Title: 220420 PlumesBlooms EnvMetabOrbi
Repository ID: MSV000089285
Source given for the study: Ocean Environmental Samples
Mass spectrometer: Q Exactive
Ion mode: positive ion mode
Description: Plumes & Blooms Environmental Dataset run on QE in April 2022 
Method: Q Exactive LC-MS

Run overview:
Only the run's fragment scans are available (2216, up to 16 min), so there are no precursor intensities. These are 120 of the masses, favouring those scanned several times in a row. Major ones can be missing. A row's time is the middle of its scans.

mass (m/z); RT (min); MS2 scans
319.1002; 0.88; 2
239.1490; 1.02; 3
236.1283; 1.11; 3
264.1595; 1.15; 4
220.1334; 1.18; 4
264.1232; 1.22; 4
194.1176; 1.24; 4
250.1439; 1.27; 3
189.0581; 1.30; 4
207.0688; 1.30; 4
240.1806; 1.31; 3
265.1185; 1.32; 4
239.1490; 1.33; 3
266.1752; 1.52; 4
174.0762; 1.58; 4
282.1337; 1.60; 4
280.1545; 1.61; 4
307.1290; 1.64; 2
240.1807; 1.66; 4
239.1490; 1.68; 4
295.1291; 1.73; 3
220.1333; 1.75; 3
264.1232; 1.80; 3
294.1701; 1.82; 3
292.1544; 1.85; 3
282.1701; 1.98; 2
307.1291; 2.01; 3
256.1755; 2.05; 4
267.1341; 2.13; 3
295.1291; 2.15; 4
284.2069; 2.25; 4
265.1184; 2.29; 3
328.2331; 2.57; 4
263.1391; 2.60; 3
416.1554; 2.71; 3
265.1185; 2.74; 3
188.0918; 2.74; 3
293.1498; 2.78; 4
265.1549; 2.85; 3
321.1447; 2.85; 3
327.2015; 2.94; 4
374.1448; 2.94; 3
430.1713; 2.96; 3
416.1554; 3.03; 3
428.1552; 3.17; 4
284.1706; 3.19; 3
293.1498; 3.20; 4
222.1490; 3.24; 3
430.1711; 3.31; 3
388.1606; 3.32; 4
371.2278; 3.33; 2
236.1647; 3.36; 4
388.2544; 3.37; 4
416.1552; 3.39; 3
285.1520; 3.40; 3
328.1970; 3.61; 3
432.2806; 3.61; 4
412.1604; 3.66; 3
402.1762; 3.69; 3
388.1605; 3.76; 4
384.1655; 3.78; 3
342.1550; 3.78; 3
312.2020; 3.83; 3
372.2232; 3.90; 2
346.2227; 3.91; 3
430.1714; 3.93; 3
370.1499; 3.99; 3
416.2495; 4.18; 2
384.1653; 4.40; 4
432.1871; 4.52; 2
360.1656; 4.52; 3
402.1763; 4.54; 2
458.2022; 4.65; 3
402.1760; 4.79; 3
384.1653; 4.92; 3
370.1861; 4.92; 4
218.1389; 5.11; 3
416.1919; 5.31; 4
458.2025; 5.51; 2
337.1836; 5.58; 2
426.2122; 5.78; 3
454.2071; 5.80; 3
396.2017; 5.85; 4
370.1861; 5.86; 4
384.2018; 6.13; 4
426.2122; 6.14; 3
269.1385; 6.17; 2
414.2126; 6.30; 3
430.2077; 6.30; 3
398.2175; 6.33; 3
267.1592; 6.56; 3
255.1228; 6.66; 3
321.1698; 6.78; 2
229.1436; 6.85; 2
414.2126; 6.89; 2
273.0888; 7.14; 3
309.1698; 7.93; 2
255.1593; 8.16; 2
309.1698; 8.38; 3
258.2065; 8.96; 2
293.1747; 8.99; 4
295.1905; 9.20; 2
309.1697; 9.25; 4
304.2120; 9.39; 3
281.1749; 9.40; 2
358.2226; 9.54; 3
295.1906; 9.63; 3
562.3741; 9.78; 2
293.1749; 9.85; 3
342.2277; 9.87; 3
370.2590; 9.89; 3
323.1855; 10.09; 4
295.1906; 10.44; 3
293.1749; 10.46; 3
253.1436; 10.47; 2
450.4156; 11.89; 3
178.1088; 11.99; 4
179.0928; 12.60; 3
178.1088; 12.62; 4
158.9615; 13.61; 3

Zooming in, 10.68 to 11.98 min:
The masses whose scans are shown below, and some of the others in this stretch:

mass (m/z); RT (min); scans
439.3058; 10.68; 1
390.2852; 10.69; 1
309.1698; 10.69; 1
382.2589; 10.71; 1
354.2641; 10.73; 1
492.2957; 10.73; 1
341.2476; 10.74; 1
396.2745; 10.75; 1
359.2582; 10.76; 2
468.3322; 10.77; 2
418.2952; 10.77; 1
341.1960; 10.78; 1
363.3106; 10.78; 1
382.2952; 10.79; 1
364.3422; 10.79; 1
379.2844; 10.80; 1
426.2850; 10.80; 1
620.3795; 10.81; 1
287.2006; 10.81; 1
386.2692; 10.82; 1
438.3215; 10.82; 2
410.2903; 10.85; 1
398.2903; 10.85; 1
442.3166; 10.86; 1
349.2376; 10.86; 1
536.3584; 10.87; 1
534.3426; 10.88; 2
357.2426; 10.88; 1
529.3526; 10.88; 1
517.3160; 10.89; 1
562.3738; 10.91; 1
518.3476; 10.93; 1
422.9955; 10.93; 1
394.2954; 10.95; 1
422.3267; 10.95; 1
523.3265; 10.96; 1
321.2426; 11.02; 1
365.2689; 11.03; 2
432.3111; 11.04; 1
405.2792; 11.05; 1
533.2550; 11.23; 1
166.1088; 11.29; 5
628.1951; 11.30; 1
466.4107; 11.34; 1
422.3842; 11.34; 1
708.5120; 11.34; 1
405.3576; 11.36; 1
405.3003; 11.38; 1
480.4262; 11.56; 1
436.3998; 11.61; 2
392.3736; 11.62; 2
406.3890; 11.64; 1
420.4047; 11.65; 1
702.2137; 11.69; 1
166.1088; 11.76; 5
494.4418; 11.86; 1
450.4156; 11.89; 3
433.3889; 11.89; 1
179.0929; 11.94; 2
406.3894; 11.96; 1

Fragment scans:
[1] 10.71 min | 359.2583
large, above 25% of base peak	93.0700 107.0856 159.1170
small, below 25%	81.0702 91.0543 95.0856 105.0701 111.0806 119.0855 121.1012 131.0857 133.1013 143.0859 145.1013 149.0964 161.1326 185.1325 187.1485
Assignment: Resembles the [M+H]+ spectrum of Bufalin (CC12CCC(O)CC1CCC1C2CCC2(C)C(c3ccc(=O)oc3)CCC12O, m/z 387.2530); the precursor differs by -CO. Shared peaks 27, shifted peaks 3. That gives C23H34O3 ([M+H]+). The formula is firmer than the structure.
Peaks: 187.1485 C14H19+; 185.1325 C14H17+; 161.1326 C12H17+; 159.1170 C12H15+; 145.1013 C11H13+; 143.0859 C11H11+; 133.1013 C10H13+; 131.0857 C10H11+; 121.1012 C9H13+; 119.0855 C9H11+; 107.0856 C8H11+; 105.0701 C8H9+; 95.0856 C7H11+; 93.0700 C7H9+; 91.0543 C7H7+; 81.0702 C6H9+

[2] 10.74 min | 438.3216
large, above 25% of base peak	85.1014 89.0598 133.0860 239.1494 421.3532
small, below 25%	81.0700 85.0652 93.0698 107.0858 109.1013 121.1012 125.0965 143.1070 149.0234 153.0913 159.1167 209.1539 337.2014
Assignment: The ion is C25H44NO5+. Confidence 0.91.
Peaks: 337.2014 C19H29O5+; 209.1539 C13H21O2+; 159.1167 C12H15+; 153.0913 C9H13O2+; 149.0234 C8H5O3+; 143.1070 C8H15O2+; 125.0965 C8H13O+; 121.1012 C9H13+; 109.1013 C8H13+; 107.0858 C8H11+; 93.0698 C7H9+; 85.1014 C6H13+; 85.0652 C5H9O+; 81.0700 C6H9+

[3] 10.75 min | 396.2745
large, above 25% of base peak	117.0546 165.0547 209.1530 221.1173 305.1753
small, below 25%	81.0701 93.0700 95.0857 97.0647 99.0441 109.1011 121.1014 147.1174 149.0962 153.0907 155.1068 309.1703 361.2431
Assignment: C22H38NO5+; most likely C22H34O5 as [M+NH4]+. No structure assigned. Confidence 0.91.
Peaks: 309.1703 C17H25O5+ (loss of C5H13N); 221.1173 C13H17O3+; 209.1530 C13H21O2+; 165.0547 C9H9O3+; 155.1068 C9H15O2+; 153.0907 C9H13O2+; 149.0962 C10H13O+; 147.1174 C11H15+; 121.1014 C9H13+; 117.0546 C5H9O3+; 109.1011 C8H13+; 99.0441 C5H7O2+; 97.0647 C6H9O+; 95.0857 C7H11+; 93.0700 C7H9+; 81.0701 C6H9+

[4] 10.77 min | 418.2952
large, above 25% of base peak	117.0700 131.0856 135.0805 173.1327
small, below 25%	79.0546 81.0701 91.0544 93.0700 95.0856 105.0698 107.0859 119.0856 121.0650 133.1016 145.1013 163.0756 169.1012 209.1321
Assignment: C25H40NO4+; most likely C25H36O4 as [M+NH4]+. No structure assigned. Confidence 0.85.
Peaks: 209.1321 C16H17+; 173.1327 C13H17+; 169.1012 C13H13+; 163.0756 C10H11O2+; 145.1013 C11H13+; 135.0805 C9H11O+; 133.1016 C10H13+; 131.0856 C10H11+; 121.0650 C8H9O+; 119.0856 C9H11+; 117.0700 C9H9+; 107.0859 C8H11+; 105.0698 C8H9+; 95.0856 C7H11+; 93.0700 C7H9+; 91.0544 C7H7+; 81.0701 C6H9+; 79.0546 C6H7+

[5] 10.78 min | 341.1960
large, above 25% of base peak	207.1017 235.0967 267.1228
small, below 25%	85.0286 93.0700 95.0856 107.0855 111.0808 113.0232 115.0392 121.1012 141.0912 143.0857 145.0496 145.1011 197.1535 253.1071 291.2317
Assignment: C18H29O6+; most likely C18H28O6 as [M+H]+. No structure assigned. Confidence 0.87.
Peaks: 267.1228 C14H19O5+ (loss of C4H10O); 253.1071 C13H17O5+ (loss of C5H12O); 207.1017 C12H15O3+; 197.1535 C12H21O2+; 145.1011 C11H13+; 145.0496 C6H9O4+; 141.0912 C8H13O2+; 115.0392 C5H7O3+; 113.0232 C5H5O3+; 111.0808 C7H11O+; 107.0855 C8H11+; 95.0856 C7H11+; 93.0700 C7H9+; 85.0286 C4H5O2+

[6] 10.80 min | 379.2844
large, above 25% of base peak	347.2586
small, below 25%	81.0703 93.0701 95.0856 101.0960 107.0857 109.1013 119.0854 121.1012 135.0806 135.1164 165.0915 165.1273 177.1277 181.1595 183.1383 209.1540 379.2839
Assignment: The ion is C23H39O4+. Confidence 0.99.
Peaks: 379.2839 precursor; 347.2586 C22H35O3+ (loss of CH4O); 209.1540 C13H21O2+; 183.1383 C11H19O2+; 181.1595 C12H21O+; 177.1277 C12H17O+; 165.1273 C11H17O+; 165.0915 C10H13O2+; 135.1164 C10H15+; 135.0806 C9H11O+; 121.1012 C9H13+; 119.0854 C9H11+; 109.1013 C8H13+; 107.0857 C8H11+; 101.0960 C6H13O+; 95.0856 C7H11+; 93.0701 C7H9+; 81.0703 C6H9+

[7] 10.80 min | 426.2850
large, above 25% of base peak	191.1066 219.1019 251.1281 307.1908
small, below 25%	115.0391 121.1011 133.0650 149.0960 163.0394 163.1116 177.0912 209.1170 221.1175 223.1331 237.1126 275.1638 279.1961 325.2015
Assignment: C23H40NO6+; most likely C23H36O6 as [M+NH4]+. No structure assigned. Confidence 0.97.
Peaks: 325.2015 C18H29O5+; 307.1908 C18H27O4+; 279.1961 C17H27O3+; 251.1281 C14H19O4+; 237.1126 C13H17O4+; 223.1331 C13H19O3+; 221.1175 C13H17O3+; 219.1019 C13H15O3+; 209.1170 C12H17O3+; 191.1066 C12H15O2+; 177.0912 C11H13O2+; 163.1116 C11H15O+; 163.0394 C9H7O3+; 149.0960 C10H13O+; 133.0650 C9H9O+; 121.1011 C9H13+; 115.0391 C5H7O3+

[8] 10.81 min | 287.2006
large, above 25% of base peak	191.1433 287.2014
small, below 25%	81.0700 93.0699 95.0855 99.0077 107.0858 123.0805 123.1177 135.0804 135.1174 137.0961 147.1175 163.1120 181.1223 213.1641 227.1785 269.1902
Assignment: The ion is C19H27O2+. Confidence 0.95.
Peaks: 287.2014 precursor; 269.1902 C19H25O+ (loss of H2O); 213.1641 C16H21+ (loss of C3H6O2); 191.1433 C13H19O+ (loss of C6H8O); 181.1223 C11H17O2+; 163.1120 C11H15O+; 147.1175 C11H15+; 137.0961 C9H13O+; 135.1174 C10H15+; 135.0804 C9H11O+; 123.1177 C9H15+; 123.0805 C8H11O+; 107.0858 C8H11+; 95.0855 C7H11+; 93.0699 C7H9+; 81.0700 C6H9+
Possible structures for C19H26O2 [M+H]+ (probability): CC12CCCC1C1C(=O)CC3=CC(=O)CCC3(C)C1CC2: 17%; not listed: 83%

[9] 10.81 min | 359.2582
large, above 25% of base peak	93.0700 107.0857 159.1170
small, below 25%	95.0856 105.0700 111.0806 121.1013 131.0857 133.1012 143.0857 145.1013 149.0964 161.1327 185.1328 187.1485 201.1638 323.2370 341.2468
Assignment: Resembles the [M+H-H2O]+ spectrum of Iloprost (CC#CCC(C)C(O)C=CC1C(O)CC2CC(=CCCCC(=O)O)CC21, m/z 343.2268); the precursor differs by +CH4. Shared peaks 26, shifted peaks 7. That gives C23H35O3+. Treat the relationship as a lead only.
Peaks: 323.2370 C23H31O+ (loss of 2 H2O); 201.1638 C15H21+; 187.1485 C14H19+; 185.1328 C14H17+; 161.1327 C12H17+; 159.1170 C12H15+; 149.0964 C10H13O+; 145.1013 C11H13+; 143.0857 C11H11+; 133.1012 C10H13+; 131.0857 C10H11+; 121.1013 C9H13+; 107.0857 C8H11+; 105.0700 C8H9+; 95.0856 C7H11+; 93.0700 C7H9+

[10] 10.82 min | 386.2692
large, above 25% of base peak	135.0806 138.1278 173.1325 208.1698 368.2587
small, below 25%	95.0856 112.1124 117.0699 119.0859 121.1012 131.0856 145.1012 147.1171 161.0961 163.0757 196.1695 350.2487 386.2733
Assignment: The ion is C24H36NO3+. Confidence 1.00.
Peaks: 386.2733 precursor; 368.2587 C24H34NO2+ (loss of H2O); 350.2487 C24H32NO+ (loss of 2 H2O); 208.1698 C13H22NO+; 196.1695 C12H22NO+; 173.1325 C13H17+; 163.0757 C10H11O2+; 161.0961 C11H13O+; 147.1171 C11H15+; 145.1012 C11H13+; 138.1278 C9H16N+; 135.0806 C9H11O+; 131.0856 C10H11+; 121.1012 C9H13+; 119.0859 C9H11+; 117.0699 C9H9+; 112.1124 C7H14N+; 95.0856 C7H11+

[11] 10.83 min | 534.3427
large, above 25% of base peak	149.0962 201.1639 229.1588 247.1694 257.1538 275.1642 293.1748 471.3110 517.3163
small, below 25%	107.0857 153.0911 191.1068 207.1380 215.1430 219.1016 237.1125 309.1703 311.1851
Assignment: C30H48NO7+; most likely C30H44O7 as [M+NH4]+. No structure assigned. Confidence 0.99.
Peaks: 517.3163 C30H45O7+ (loss of NH3); 471.3110 C29H43O5+ (loss of CH5NO2); 311.1851 C17H27O5+; 309.1703 C17H25O5+; 293.1748 C17H25O4+; 275.1642 C17H23O3+; 257.1538 C17H21O2+; 247.1694 C16H23O2+; 237.1125 C13H17O4+; 229.1588 C16H21O+; 219.1016 C13H15O3+; 215.1430 C15H19O+; 207.1380 C13H19O2+; 201.1639 C15H21+; 191.1068 C12H15O2+; 153.0911 C9H13O2+; 149.0962 C10H13O+; 107.0857 C8H11+

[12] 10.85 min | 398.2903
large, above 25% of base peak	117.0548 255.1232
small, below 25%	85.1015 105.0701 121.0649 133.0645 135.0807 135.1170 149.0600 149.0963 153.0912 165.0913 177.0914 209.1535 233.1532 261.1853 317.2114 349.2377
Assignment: C22H40NO5+; most likely C22H36O5 as [M+NH4]+. No structure assigned. Confidence 0.97.
Peaks: 349.2377 C21H33O4+; 317.2114 C20H29O3+; 255.1232 C13H19O5+; 177.0914 C11H13O2+; 165.0913 C10H13O2+; 153.0912 C9H13O2+; 149.0963 C10H13O+; 135.0807 C9H11O+; 133.0645 C9H9O+; 121.0649 C8H9O+; 117.0548 C5H9O3+; 85.1015 C6H13+

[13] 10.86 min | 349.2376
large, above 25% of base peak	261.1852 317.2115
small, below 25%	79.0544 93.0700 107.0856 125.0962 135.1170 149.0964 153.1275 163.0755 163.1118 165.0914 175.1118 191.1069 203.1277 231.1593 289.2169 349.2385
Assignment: C21H33O4+; most likely C21H32O4 as [M+H]+. No structure assigned. Confidence 0.90.
Peaks: 349.2385 precursor; 317.2115 C20H29O3+ (loss of CH4O); 289.2169 C19H29O2+ (loss of C2H4O2); 261.1852 C17H25O2+ (loss of C4H8O2); 231.1593 C12H23O4+; 203.1277 C10H19O4+; 191.1069 C12H15O2+; 175.1118 C12H15O+; 165.0914 C10H13O2+; 163.1118 C11H15O+; 163.0755 C10H11O2+; 153.1275 C10H17O+; 149.0964 C10H13O+; 135.1170 C10H15+; 125.0962 C8H13O+; 107.0856 C8H11+; 93.0700 C7H9+; 79.0544 C6H7+

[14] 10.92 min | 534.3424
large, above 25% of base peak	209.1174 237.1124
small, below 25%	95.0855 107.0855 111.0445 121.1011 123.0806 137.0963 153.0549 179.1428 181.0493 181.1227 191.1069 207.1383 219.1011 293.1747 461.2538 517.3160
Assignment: C30H48NO7+; most likely C30H44O7 as [M+NH4]+. No structure assigned. Confidence 0.93.
Peaks: 517.3160 C30H45O7+ (loss of NH3); 461.2538 C26H37O7+ (loss of C4H11N); 293.1747 C17H25O4+; 237.1124 C13H17O4+; 219.1011 C13H15O3+; 209.1174 C12H17O3+; 191.1069 C12H15O2+; 181.0493 C9H9O4+; 153.0549 C8H9O3+

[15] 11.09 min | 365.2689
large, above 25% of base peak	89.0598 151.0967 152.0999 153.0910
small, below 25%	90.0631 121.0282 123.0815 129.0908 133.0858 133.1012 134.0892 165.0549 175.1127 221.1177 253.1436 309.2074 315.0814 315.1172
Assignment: C22H37O4+; most likely C22H36O4 as [M+H]+. No structure assigned. Confidence 0.95.
Peaks: 253.1436 C14H21O4+; 221.1177 C13H17O3+; 175.1127 C12H15O+; 165.0549 C9H9O3+; 153.0910 C9H13O2+; 151.0967 C6H15O4+; 133.1012 C10H13+; 129.0908 C7H13O2+; 123.0815 C8H11O+; 121.0282 C7H5O2+
Possible structures for C22H36O4 [M+H]+ (probability): CC(C)(C)c1cc(CCC(=O)OCCCCCO)cc(C(C)(C)C)c1O (in silico): 10%; CC(C)(C)OC(=O)CC12CC3CC(C1)CC(CC(=O)OC(C)(C)C)(C3)C2: 6%; 4,5-dibutoxy-3,6-ditert-butylcyclohexa-3,5-diene-1,2-dione, CCCCOC1=C(C(C)(C)C)C(=O)C(=O)C(C(C)(C)C)=C1OCCCC: 4%; COc1c(C(C)(C)C)cc(CCC(=O)OCCCCO)cc1C(C)(C)C: 3%; not listed: 77%

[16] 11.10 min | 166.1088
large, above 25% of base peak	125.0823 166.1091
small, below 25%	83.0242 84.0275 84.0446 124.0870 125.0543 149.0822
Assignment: The ion is C7H12N5+. Confidence 1.00.
Peaks: 166.1091 precursor; 149.0822 C7H9N4+ (loss of NH3); 125.0823 C5H9N4+ (loss of C2H3N); 124.0870 C6H10N3+ (loss of CH2N2)

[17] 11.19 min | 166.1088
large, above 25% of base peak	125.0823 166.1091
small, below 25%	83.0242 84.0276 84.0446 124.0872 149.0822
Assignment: The ion is C7H12N5+. Confidence 1.00.
Peaks: 166.1091 precursor; 149.0822 C7H9N4+ (loss of NH3); 125.0823 C5H9N4+ (loss of C2H3N); 124.0872 C6H10N3+ (loss of CH2N2)

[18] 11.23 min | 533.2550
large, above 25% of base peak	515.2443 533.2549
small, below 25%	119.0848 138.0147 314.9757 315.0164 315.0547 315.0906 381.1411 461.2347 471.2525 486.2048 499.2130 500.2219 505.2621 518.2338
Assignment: C33H33N4O3+; most likely C33H32N4O3 as [M+H]+. No structure assigned. Confidence 0.79. Class: Tetrapyrroles and derivatives.
Peaks: 533.2549 precursor; 515.2443 C33H31N4O2+ (loss of H2O); 500.2219 C32H28N4O2+•

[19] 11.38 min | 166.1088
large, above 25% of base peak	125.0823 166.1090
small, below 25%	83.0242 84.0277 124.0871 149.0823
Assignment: The ion is C7H12N5+. Confidence 1.00.
Peaks: 166.1090 precursor; 149.0823 C7H9N4+ (loss of NH3); 125.0823 C5H9N4+ (loss of C2H3N); 124.0871 C6H10N3+ (loss of CH2N2)

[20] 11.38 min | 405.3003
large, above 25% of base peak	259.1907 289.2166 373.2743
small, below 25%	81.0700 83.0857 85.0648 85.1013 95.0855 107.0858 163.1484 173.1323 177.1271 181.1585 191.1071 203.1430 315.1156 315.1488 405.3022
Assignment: C25H41O4+; most likely C25H40O4 as [M+H]+. No structure assigned. Confidence 0.88.
Peaks: 405.3022 precursor; 373.2743 C24H37O3+ (loss of CH4O); 289.2166 C19H29O2+; 259.1907 C14H27O4+; 203.1430 C14H19O+; 191.1071 C12H15O2+; 181.1585 C12H21O+; 177.1271 C12H17O+; 173.1323 C13H17+; 163.1484 C12H19+; 107.0858 C8H11+; 95.0855 C7H11+; 85.1013 C6H13+; 85.0648 C5H9O+; 83.0857 C6H11+; 81.0700 C6H9+

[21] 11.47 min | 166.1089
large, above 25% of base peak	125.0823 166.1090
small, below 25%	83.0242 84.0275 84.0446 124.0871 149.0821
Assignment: The ion is C7H12N5+. Confidence 1.00.
Peaks: 166.1090 precursor; 149.0821 C7H9N4+ (loss of NH3); 125.0823 C5H9N4+ (loss of C2H3N); 124.0871 C6H10N3+ (loss of CH2N2)

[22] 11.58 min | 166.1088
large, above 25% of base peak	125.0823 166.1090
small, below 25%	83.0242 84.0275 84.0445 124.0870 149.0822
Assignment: The ion is C7H12N5+. Confidence 1.00.
Peaks: 166.1090 precursor; 149.0822 C7H9N4+ (loss of NH3); 125.0823 C5H9N4+ (loss of C2H3N); 124.0870 C6H10N3+ (loss of CH2N2)

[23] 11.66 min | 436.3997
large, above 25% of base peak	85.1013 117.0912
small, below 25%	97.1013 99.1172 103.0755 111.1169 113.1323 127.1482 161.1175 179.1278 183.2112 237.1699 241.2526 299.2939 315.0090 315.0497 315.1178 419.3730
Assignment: C24H54NO5+; most likely C24H50O5 as [M+NH4]+. No structure assigned. Confidence 0.97. Class: Organooxygen compounds.
Peaks: 419.3730 C24H51O5+ (loss of NH3); 237.1699 C11H25O5+; 183.2112 C13H27+; 179.1278 C8H19O4+; 161.1175 C8H17O3+; 127.1482 C9H19+; 117.0912 C6H13O2+; 113.1323 C8H17+; 111.1169 C8H15+; 103.0755 C5H11O2+; 99.1172 C7H15+; 97.1013 C7H13+; 85.1013 C6H13+
Possible structures for C24H50O5 [M+NH4]+ (probability): CCCCCCCCCCCCCOCC(C)OCC(C)OCC(C)OCCO (in silico): 7%; CCCCCCCCCCCCCOCC(C)OCC(C)OCCOCCOC (in silico): 6%; not listed: 87%

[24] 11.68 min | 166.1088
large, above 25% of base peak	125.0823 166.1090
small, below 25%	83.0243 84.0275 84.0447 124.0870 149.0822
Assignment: The ion is C7H12N5+. Confidence 1.00.
Peaks: 166.1090 precursor; 149.0822 C7H9N4+ (loss of NH3); 125.0823 C5H9N4+ (loss of C2H3N); 124.0870 C6H10N3+ (loss of CH2N2)

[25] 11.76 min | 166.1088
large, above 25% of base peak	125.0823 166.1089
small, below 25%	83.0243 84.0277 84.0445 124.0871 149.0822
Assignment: The ion is C7H12N5+. Confidence 1.00.
Peaks: 166.1089 precursor; 149.0822 C7H9N4+ (loss of NH3); 125.0823 C5H9N4+ (loss of C2H3N); 124.0871 C6H10N3+ (loss of CH2N2)

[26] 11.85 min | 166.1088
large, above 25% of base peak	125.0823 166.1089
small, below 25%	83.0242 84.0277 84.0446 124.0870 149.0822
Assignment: The ion is C7H12N5+. Confidence 1.00.
Peaks: 166.1089 precursor; 149.0822 C7H9N4+ (loss of NH3); 125.0823 C5H9N4+ (loss of C2H3N); 124.0870 C6H10N3+ (loss of CH2N2)

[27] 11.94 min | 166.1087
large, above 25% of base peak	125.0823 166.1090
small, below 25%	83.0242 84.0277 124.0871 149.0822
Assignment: The ion is C7H12N5+. Confidence 1.00.
Peaks: 166.1090 precursor; 149.0822 C7H9N4+ (loss of NH3); 125.0823 C5H9N4+ (loss of C2H3N); 124.0871 C6H10N3+ (loss of CH2N2)

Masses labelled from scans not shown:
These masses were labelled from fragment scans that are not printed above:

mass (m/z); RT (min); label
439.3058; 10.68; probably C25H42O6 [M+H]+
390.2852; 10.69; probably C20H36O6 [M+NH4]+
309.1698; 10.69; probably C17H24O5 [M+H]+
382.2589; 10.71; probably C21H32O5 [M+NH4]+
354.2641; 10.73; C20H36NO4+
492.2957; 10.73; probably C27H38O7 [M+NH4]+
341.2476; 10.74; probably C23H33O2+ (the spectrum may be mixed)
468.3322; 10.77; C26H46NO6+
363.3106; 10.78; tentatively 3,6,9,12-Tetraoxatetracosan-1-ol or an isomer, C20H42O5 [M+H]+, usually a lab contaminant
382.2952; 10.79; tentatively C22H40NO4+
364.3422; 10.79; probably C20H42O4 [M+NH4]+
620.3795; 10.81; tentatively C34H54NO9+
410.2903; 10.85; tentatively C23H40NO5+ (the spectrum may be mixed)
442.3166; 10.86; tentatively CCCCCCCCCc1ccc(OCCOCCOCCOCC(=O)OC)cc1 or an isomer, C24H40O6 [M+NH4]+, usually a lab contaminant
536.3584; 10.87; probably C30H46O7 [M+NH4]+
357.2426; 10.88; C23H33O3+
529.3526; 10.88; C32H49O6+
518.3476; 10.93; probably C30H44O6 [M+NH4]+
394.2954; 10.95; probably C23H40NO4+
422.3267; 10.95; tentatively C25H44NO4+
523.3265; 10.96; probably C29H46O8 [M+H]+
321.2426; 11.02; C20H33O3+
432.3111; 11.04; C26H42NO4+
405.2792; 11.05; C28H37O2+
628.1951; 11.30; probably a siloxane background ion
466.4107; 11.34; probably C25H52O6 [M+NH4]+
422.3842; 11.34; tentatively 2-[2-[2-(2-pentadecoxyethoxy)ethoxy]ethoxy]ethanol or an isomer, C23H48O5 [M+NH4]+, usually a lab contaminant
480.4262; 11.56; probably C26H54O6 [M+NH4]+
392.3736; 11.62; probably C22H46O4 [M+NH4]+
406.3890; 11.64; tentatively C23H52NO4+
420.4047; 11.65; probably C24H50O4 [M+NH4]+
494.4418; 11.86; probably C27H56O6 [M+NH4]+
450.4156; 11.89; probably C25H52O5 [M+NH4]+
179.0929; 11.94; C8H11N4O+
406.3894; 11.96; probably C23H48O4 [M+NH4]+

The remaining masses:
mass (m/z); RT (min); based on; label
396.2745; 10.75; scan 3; probably C22H34O5 [M+NH4]+
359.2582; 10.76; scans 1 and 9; probably C23H34O3 [M+H]+
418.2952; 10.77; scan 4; probably C25H36O4 [M+NH4]+
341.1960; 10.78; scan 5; probably C18H28O6 [M+H]+
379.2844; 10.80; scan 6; C23H39O4+
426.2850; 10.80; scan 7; probably C23H36O6 [M+NH4]+
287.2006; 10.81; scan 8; C19H27O2+
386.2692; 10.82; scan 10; C24H36NO3+
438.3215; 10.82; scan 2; C25H44NO5+
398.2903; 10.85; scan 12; probably C22H36O5 [M+NH4]+
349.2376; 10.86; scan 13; probably C21H32O4 [M+H]+
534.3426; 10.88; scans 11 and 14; probably C30H44O7 [M+NH4]+
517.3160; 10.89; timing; probably [M+H]+ of the molecule that gives 534.3426 (C30H44O7)
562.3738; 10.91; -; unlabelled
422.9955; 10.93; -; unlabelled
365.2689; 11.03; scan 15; probably C22H36O4 [M+H]+
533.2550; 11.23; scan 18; probably C33H32N4O3 [M+H]+
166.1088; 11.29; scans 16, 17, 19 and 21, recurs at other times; C7H12N5+ (perhaps background, or a peak's tail)
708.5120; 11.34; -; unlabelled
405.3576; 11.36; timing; probably [M+H]+ of the molecule that gives 422.3842 (C23H48O5), usually a lab contaminant
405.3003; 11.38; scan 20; probably C25H40O4 [M+H]+
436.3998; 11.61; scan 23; probably C24H50O5 [M+NH4]+
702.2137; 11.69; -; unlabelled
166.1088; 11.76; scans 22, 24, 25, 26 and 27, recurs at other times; C7H12N5+ (perhaps background, or a peak's tail)
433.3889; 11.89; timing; probably [M+H]+ of the molecule that gives 450.4156 (C25H52O5)

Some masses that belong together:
- At 10.88 min, 2 masses probably come from one molecule, C30H44O7: 534.3426 [M+NH4]+ and 517.3160 [M+H]+.
- At 11.34 min, 2 masses probably come from one molecule, tentatively 2-[2-[2-(2-pentadecoxyethoxy)ethoxy]ethoxy]ethanol or an isomer (C23H48O5), usually a lab contaminant: 422.3842 [M+NH4]+ and 405.3576 [M+H]+.
- At 11.89 min, 2 masses probably come from one molecule, C25H52O5: 450.4156 [M+NH4]+ and 433.3889 [M+H]+.